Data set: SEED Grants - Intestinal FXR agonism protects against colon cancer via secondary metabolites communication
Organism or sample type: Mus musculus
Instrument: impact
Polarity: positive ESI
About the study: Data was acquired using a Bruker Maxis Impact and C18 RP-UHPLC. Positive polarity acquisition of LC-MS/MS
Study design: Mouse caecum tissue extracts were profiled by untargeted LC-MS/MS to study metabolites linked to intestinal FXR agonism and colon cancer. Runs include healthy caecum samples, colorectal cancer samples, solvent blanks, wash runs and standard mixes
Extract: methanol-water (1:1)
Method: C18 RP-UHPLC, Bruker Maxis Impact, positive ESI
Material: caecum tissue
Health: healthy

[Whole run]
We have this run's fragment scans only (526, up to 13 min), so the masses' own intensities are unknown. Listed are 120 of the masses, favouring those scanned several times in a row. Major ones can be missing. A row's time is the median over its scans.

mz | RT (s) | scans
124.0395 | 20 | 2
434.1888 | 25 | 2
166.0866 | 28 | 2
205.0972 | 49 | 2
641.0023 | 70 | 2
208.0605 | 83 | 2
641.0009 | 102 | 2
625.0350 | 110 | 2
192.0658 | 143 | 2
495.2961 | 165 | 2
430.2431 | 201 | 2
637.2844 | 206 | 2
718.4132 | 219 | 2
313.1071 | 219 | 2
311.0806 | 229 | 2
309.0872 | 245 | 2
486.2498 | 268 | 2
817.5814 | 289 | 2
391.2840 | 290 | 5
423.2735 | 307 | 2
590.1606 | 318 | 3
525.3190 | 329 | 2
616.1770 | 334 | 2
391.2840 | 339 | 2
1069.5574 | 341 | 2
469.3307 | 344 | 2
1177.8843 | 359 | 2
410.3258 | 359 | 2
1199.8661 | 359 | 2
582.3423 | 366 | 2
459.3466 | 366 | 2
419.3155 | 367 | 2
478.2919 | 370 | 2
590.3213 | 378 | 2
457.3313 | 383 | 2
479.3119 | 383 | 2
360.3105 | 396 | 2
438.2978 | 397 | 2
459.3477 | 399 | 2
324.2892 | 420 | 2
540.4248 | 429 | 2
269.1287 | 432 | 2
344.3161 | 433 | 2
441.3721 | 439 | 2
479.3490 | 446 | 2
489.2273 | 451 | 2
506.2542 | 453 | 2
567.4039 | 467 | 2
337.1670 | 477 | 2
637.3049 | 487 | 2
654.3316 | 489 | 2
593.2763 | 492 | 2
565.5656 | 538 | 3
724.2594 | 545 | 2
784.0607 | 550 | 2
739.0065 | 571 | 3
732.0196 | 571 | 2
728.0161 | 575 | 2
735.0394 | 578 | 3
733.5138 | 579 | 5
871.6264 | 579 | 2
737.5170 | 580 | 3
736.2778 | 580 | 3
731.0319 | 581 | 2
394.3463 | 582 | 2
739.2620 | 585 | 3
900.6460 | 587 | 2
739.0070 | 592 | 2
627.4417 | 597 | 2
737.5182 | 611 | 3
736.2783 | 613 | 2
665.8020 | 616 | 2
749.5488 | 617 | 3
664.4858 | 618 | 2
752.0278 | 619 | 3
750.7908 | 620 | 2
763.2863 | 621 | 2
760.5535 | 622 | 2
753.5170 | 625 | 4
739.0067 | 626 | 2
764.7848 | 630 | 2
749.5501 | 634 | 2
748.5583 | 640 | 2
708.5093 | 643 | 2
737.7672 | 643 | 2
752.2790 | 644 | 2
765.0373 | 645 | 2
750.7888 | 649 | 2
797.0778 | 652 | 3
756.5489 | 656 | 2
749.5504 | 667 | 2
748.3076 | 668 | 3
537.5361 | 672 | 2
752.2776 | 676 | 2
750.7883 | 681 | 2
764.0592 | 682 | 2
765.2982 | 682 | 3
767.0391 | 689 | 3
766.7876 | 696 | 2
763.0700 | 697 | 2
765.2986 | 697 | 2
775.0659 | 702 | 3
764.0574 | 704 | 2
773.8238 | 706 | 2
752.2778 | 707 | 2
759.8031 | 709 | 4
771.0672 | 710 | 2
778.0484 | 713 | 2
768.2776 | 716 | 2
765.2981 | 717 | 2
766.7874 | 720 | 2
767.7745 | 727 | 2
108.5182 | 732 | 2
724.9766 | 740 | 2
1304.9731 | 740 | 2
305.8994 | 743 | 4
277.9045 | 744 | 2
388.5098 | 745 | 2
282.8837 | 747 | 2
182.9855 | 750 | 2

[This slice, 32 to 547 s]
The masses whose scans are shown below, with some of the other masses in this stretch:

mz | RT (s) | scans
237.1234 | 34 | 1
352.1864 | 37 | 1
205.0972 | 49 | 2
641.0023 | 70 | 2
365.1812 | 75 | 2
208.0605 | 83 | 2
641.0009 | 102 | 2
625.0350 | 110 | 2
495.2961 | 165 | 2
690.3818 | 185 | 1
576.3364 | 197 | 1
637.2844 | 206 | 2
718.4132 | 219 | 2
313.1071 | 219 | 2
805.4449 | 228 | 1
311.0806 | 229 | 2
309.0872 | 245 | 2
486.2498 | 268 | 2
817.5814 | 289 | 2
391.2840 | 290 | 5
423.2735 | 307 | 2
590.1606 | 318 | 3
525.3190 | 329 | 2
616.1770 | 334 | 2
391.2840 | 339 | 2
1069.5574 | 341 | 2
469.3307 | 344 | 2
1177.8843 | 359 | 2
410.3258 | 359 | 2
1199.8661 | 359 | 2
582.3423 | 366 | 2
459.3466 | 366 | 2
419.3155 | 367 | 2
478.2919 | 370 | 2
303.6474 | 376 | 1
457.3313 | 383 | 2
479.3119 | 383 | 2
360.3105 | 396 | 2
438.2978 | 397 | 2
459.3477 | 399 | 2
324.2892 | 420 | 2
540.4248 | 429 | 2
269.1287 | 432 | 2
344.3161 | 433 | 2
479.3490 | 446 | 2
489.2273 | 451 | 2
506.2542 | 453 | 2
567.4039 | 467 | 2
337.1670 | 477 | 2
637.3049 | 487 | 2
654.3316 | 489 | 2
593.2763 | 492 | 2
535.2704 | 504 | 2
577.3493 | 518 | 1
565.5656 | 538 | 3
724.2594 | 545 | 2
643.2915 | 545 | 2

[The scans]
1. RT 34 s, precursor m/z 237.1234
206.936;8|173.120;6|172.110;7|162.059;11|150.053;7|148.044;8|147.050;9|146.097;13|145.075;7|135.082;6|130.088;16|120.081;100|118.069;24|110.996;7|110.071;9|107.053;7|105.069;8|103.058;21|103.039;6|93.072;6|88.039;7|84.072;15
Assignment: Ion C12H17N2O3+, likely [M+H]+ of C12H16N2O3; structure open. (p = 0.74).
Peaks: m/z 88.039 C3H6NO2+ (C9H11NO lost) | m/z 103.039 C4H7O3+ (C8H10N2 lost) | m/z 105.069 C8H9+ (C4H8N2O3 lost) | m/z 120.081 C8H10N+ (C4H7NO3 lost) | m/z 146.097 C10H12N+ (C2H5NO3 lost)

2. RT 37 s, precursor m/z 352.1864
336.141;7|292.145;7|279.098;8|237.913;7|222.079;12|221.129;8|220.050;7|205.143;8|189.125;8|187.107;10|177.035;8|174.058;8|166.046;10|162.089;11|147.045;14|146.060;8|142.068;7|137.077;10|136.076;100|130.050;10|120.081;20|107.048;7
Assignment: Tentative composition C17H26N3O5+. (p = 0.55).
Structure candidates for C17H25N3O5 [M+H]+, most likely first: Tyr-Ala-Val, CC(NC(=O)C(N)Cc1ccc(O)cc1)C(=O)NC(C(=O)O)C(C)C, p=0.15 | Tyr-Leu-Gly, CC(C)CC(NC(=O)C(N)Cc1ccc(O)cc1)C(=O)NCC(=O)O, p=0.06 | Tyr-Val-Ala, CC(NC(=O)C(NC(=O)C(N)Cc1ccc(O)cc1)C(C)C)C(=O)O, p=0.04 | not listed, p=0.75
Peaks: m/z 120.081 C8H10N+ | m/z 130.050 C5H8NO3+ | m/z 136.076 C8H10NO+ | m/z 146.060 C9H8NO+ | m/z 147.045 C9H7O2+ | m/z 166.046 C3H8N3O5+ (C14H18 lost) | m/z 187.107 C8H15N2O3+ (C9H11NO2 lost) | m/z 205.143 C10H21O4+ (C7H5N3O lost) | m/z 221.129 C12H17N2O2+ (C5H9NO3 lost) | m/z 222.079 C14H10N2O+• | m/z 279.098 C13H15N2O5+ (C4H11N lost)

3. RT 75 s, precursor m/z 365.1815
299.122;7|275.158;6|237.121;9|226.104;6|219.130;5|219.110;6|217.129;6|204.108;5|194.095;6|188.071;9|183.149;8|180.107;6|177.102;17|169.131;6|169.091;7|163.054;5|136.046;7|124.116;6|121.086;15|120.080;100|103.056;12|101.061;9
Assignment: Ion C17H25N4O5+, likely [M+H]+ of C17H24N4O5; structure open. This scan alone may not settle the call. (p = 0.79).
Peaks: m/z 120.080 C8H10N+ | m/z 163.054 C13H7+ | m/z 177.102 C10H13N2O+ (C7H12N2O4 lost) | m/z 183.149 C10H19N2O+ (C7H6N2O4 lost) | m/z 188.071 C11H10NO2+ (C6H15N3O3 lost)

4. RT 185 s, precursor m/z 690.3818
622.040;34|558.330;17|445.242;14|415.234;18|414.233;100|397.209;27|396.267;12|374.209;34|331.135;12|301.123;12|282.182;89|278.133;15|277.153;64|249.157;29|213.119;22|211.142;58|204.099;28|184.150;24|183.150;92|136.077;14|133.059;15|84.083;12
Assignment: Tentative composition C33H52N7O9+. (p = 0.79).
Peaks: m/z 183.150 C10H19N2O+ | m/z 204.099 C8H10N7+ | m/z 211.142 C9H17N5O+• | m/z 213.119 C5H17N4O5+ | m/z 282.182 C14H24N3O3+ | m/z 331.135 C11H19N6O6+ | m/z 396.267 C26H36O3+• | m/z 397.209 C18H29N4O6+ | m/z 558.330 C29H44N5O6+ (C4H8N2O3 lost)

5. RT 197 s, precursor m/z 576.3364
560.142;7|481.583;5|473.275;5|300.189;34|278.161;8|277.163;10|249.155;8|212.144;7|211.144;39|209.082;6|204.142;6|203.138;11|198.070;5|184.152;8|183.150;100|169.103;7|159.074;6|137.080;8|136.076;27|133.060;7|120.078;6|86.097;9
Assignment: Low-mass fragments fit 136.076 C8H10NO+, 86.097 C5H12N+. Possible markers: 136.076 (tyrosine immonium).

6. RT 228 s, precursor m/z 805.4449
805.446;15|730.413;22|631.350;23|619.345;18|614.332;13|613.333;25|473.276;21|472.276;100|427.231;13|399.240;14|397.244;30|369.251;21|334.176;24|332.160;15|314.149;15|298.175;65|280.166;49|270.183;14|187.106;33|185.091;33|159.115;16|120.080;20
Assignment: Losses from the precursor: C2H5NO2 to 730.413.

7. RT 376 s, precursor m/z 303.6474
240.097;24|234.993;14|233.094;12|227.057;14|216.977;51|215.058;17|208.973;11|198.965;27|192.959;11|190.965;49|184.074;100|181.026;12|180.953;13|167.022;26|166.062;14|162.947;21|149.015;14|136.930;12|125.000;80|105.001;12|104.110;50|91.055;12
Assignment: Low-mass fragments fit 91.055 C7H7+.

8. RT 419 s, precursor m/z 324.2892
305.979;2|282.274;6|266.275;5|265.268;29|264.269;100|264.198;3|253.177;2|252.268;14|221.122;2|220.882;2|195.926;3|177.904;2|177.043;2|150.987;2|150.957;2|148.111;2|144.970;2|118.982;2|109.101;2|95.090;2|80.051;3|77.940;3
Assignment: Composition C20H38NO2+; not identified further. This scan alone may not settle the call. (p = 0.95).
Peaks: m/z 264.269 C18H34N+ (C2H4O2 lost)

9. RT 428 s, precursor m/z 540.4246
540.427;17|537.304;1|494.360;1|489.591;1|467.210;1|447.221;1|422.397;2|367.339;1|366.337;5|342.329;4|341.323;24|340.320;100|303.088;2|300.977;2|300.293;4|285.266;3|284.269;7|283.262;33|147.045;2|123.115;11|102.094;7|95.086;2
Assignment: Composition C31H58NO6+; not identified further.

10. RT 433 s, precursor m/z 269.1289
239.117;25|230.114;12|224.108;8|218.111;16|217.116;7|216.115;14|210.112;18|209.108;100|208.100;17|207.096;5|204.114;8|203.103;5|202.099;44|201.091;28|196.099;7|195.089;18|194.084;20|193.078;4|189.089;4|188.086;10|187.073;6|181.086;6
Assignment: Losses from the precursor: C2H4O2 to 209.108. Ranked ion formulas (unconfirmed): C16H17N2O2+ 0.32.

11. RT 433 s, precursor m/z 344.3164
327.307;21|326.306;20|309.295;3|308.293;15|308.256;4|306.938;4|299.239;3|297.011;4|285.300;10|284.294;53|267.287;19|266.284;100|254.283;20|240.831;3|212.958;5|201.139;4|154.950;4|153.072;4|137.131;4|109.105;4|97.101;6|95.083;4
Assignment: A weak lead: Cer 20:0;O2, C20H41NO3, [M+H]+. This scan alone may not settle the call. (p = 0.51).
Peaks: m/z 97.101 C7H13+ | m/z 266.284 C18H36N+ (C2H6O3 lost) | m/z 284.294 C18H38NO+ (C2H4O2 lost) | m/z 326.306 C20H40NO2+ (H2O lost)

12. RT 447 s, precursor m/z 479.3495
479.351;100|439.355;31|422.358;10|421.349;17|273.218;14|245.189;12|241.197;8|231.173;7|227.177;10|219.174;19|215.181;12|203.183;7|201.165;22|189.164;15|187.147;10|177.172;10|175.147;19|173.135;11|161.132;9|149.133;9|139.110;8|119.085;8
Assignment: Tentative composition C30H48NaO3+.

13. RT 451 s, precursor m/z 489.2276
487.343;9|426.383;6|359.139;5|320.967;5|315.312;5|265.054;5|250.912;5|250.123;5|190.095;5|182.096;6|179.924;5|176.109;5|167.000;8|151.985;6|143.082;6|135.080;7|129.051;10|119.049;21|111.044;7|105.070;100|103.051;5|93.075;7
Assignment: Tentative composition C30H33O6+. This ion alone may not settle the call. (p = 0.68).
Peaks: m/z 105.070 C8H9+ | m/z 111.044 C6H7O2+ | m/z 119.049 C8H7O+ | m/z 135.080 C9H11O+

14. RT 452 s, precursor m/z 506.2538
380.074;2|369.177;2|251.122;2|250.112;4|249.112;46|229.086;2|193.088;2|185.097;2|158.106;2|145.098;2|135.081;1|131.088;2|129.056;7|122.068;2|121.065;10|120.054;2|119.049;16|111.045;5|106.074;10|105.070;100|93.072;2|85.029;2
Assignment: [M+NH4]+ of C30H32O6; a weak lead is Cc1ccc(C2OCC(C3OC(c4ccc(C)cc4)OC4COC(c5ccc(C)cc5)OC43)O2)cc1 or something close to it. (p = 0.51).
Structure candidates for C30H32O6 [M+NH4]+, most likely first: Cc1ccc(C2OCC(C3OC(c4ccc(C)cc4)OC4COC(c5ccc(C)cc5)OC43)O2)cc1, p=0.19 | not listed, p=0.81
Peaks: m/z 105.070 C8H9+ | m/z 111.045 C6H7O2+ | m/z 119.049 C8H7O+ | m/z 121.065 C8H9O+ | m/z 249.112 C14H17O4+

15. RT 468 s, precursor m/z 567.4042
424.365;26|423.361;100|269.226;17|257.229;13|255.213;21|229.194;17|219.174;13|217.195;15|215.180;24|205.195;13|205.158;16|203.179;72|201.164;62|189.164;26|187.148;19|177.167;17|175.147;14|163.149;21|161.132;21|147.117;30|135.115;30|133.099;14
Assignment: Tentative composition C36H55O5+. (p = 0.88).
Structure candidates for C36H56O6 [M+H-H2O]+, most likely first: CC1=C(O)C(=O)CC(OC2CC(C)(C)CC3C4=CCC5C6(C)CCC(O)C(C)(CO)C6CCC5(C)C4(C)CCC23C)O1, p=0.14 | not listed, p=0.86
Peaks: m/z 147.117 C11H15+ | m/z 161.132 C12H17+ | m/z 163.149 C12H19+ | m/z 187.148 C14H19+ | m/z 189.164 C14H21+ | m/z 201.164 C15H21+ | m/z 203.179 C15H23+ | m/z 205.195 C15H25+ | m/z 215.180 C16H23+ | m/z 217.195 C16H25+ | m/z 269.226 C20H29+

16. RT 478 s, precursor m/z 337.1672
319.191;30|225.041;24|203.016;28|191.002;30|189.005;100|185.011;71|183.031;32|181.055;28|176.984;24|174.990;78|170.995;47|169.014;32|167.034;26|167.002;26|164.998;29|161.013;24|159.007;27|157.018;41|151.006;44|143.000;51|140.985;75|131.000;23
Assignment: Likely metal adduct ion. (p = 0.71)

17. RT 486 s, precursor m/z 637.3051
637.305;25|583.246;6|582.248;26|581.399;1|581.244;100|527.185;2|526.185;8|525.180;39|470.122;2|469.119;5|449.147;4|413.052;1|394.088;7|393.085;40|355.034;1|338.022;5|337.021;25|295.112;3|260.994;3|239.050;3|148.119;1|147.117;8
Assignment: Tentative composition C33H51O8P2+. (p = 0.58).
Structure candidates for C33H50O8P2 [M+H]+, most likely first: CC(C)(C)c1ccc(OP2(=O)OCC3(CO2)COP(=O)(Oc2ccc(C(C)(C)C)cc2C(C)(C)C)OC3)c(C(C)(C)C)c1, p=0.47 | not listed, p=0.53
Peaks: m/z 147.117 C11H15+ | m/z 469.119 C21H27O8P2+ (C12H24 lost) | m/z 525.180 C25H35O8P2+ (C8H16 lost) | m/z 581.244 C29H43O8P2+ (C4H8 lost) | m/z 637.305 C33H51O8P2+ precursor

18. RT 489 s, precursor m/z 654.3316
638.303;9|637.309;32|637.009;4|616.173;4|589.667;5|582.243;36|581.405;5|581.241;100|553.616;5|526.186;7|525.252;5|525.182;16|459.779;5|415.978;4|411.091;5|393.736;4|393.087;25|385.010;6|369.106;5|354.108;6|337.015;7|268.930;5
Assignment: Tentative composition C33H54NO8P2+. The call may need more than this one scan. (p = 0.69).
Structure candidates for C33H50O8P2 [M+NH4]+, most likely first: CC(C)(C)c1ccc(OP2(=O)OCC3(CO2)COP(=O)(Oc2ccc(C(C)(C)C)cc2C(C)(C)C)OC3)c(C(C)(C)C)c1, p=0.34 | not listed, p=0.66
Peaks: m/z 393.087 C15H23O8P2+ | m/z 525.182 C25H35O8P2+ (C8H19N lost) | m/z 525.252 C27H43O6P2+ (C6H11NO2 lost) | m/z 581.241 C29H43O8P2+ (C4H11N lost) | m/z 638.303 C32H50NO8P2+ (CH4 lost)

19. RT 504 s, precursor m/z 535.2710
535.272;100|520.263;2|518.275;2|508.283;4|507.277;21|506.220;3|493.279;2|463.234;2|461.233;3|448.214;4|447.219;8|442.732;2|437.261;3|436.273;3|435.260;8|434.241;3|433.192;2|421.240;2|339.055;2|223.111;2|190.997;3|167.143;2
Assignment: Tentative composition C33H35N4O3+. This scan alone may not settle the call. (p = 0.75).
Peaks: m/z 167.143 C11H19O+ | m/z 433.192 C29H25N2O2+ (C4H10N2O lost) | m/z 437.261 C30H33N2O+ (C3H2N2O2 lost) | m/z 447.219 C29H27N4O+ (C4H8O2 lost) | m/z 448.214 C30H28N2O2+• | m/z 461.233 C30H29N4O+ (C3H6O2 lost) | m/z 507.277 C32H35N4O2+ (CO lost) | m/z 535.272 C33H35N4O3+ precursor

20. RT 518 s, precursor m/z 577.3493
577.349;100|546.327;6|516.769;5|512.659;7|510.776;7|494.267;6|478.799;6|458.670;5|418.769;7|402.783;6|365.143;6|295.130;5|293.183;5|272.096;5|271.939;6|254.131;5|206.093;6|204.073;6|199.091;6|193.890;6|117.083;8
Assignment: Tentative composition C34H50NaO6+. This ion alone may not settle the call.

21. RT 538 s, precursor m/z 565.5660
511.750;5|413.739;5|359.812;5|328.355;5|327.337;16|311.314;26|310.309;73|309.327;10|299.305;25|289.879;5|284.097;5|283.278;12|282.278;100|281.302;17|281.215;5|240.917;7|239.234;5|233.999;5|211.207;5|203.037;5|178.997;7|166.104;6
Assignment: Composition C36H73N2O2+; not identified further. This scan alone may not settle the call.

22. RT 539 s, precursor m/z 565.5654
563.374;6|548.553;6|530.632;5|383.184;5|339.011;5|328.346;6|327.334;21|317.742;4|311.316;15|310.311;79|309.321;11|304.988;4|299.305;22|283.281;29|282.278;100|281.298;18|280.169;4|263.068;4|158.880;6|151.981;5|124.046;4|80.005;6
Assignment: Composition C36H73N2O2+; not identified further. This scan alone may not settle the call.

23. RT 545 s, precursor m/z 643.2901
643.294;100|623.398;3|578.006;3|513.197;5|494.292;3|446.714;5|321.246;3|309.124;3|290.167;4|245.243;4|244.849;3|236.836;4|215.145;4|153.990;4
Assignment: Tentative composition C33H50NaO7P2+. This ion alone may not settle the call.

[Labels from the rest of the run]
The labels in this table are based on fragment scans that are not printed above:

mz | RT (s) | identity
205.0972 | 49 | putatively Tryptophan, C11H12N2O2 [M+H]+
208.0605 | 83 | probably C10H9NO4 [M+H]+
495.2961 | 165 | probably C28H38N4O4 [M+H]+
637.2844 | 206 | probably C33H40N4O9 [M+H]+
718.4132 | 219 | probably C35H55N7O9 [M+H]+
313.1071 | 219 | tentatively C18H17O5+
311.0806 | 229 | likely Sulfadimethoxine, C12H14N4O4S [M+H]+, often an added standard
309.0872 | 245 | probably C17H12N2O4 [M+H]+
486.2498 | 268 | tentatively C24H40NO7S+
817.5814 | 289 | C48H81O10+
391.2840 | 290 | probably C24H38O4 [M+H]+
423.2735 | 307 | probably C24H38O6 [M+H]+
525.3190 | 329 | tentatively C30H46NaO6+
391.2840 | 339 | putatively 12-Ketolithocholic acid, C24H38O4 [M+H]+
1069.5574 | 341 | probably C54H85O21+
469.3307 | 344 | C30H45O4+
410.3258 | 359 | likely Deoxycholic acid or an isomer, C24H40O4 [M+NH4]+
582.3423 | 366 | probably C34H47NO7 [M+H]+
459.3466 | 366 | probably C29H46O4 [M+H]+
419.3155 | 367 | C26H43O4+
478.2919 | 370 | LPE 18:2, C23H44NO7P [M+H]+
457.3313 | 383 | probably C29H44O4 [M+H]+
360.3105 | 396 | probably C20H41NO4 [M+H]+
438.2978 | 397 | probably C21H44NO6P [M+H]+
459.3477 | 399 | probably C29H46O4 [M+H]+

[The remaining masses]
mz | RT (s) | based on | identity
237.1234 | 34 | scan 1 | probably C12H16N2O3 [M+H]+
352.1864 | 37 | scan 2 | tentatively C17H26N3O5+
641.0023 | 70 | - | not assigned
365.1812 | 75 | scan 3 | probably C17H24N4O5 [M+H]+
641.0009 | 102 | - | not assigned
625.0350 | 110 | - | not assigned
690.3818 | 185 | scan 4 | tentatively C33H52N7O9+
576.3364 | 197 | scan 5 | not assigned
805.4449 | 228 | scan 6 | not assigned
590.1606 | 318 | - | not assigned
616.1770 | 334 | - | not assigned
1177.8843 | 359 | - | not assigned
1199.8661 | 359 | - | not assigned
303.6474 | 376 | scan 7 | not assigned
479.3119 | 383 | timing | probably [M+Na]+ of the molecule that gives 457.3313 (C29H44O4)
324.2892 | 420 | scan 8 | probably C20H38NO2+
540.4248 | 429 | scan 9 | probably C31H58NO6+
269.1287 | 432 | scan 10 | not assigned
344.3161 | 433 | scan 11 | tentatively Cer 20:0;O2, C20H41NO3 [M+H]+
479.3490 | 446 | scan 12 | tentatively C30H48NaO3+
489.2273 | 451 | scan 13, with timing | probably [M+H]+ of the molecule that gives 506.2542 (C30H32O6), usually a lab contaminant
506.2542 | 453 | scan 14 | tentatively Cc1ccc(C2OCC(C3OC(c4ccc(C)cc4)OC4COC(c5ccc(C)cc5)OC43)O2)cc1 or an isomer, C30H32O6 [M+NH4]+, usually a lab contaminant
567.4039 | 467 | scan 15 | tentatively C36H55O5+
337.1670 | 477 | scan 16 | probably a metal adduct ion
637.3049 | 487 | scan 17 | tentatively C33H51O8P2+
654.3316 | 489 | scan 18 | tentatively C33H54NO8P2+
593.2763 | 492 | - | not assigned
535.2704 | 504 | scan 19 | tentatively C33H35N4O3+
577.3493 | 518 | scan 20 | tentatively C34H50NaO6+
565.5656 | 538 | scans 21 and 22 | probably C36H73N2O2+
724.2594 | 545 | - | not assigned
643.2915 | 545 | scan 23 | tentatively C33H50NaO7P2+

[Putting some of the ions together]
- At 383 s, 2 masses probably come from one molecule, C29H44O4: 457.3313 [M+H]+ and 479.3119 [M+Na]+.
- At 453 s, 2 masses probably come from one molecule, tentatively Cc1ccc(C2OCC(C3OC(c4ccc(C)cc4)OC4COC(c5ccc(C)cc5)OC43)O2)cc1 or an isomer (C30H32O6), usually a lab contaminant: 506.2542 [M+NH4]+ and 489.2273 [M+H]+.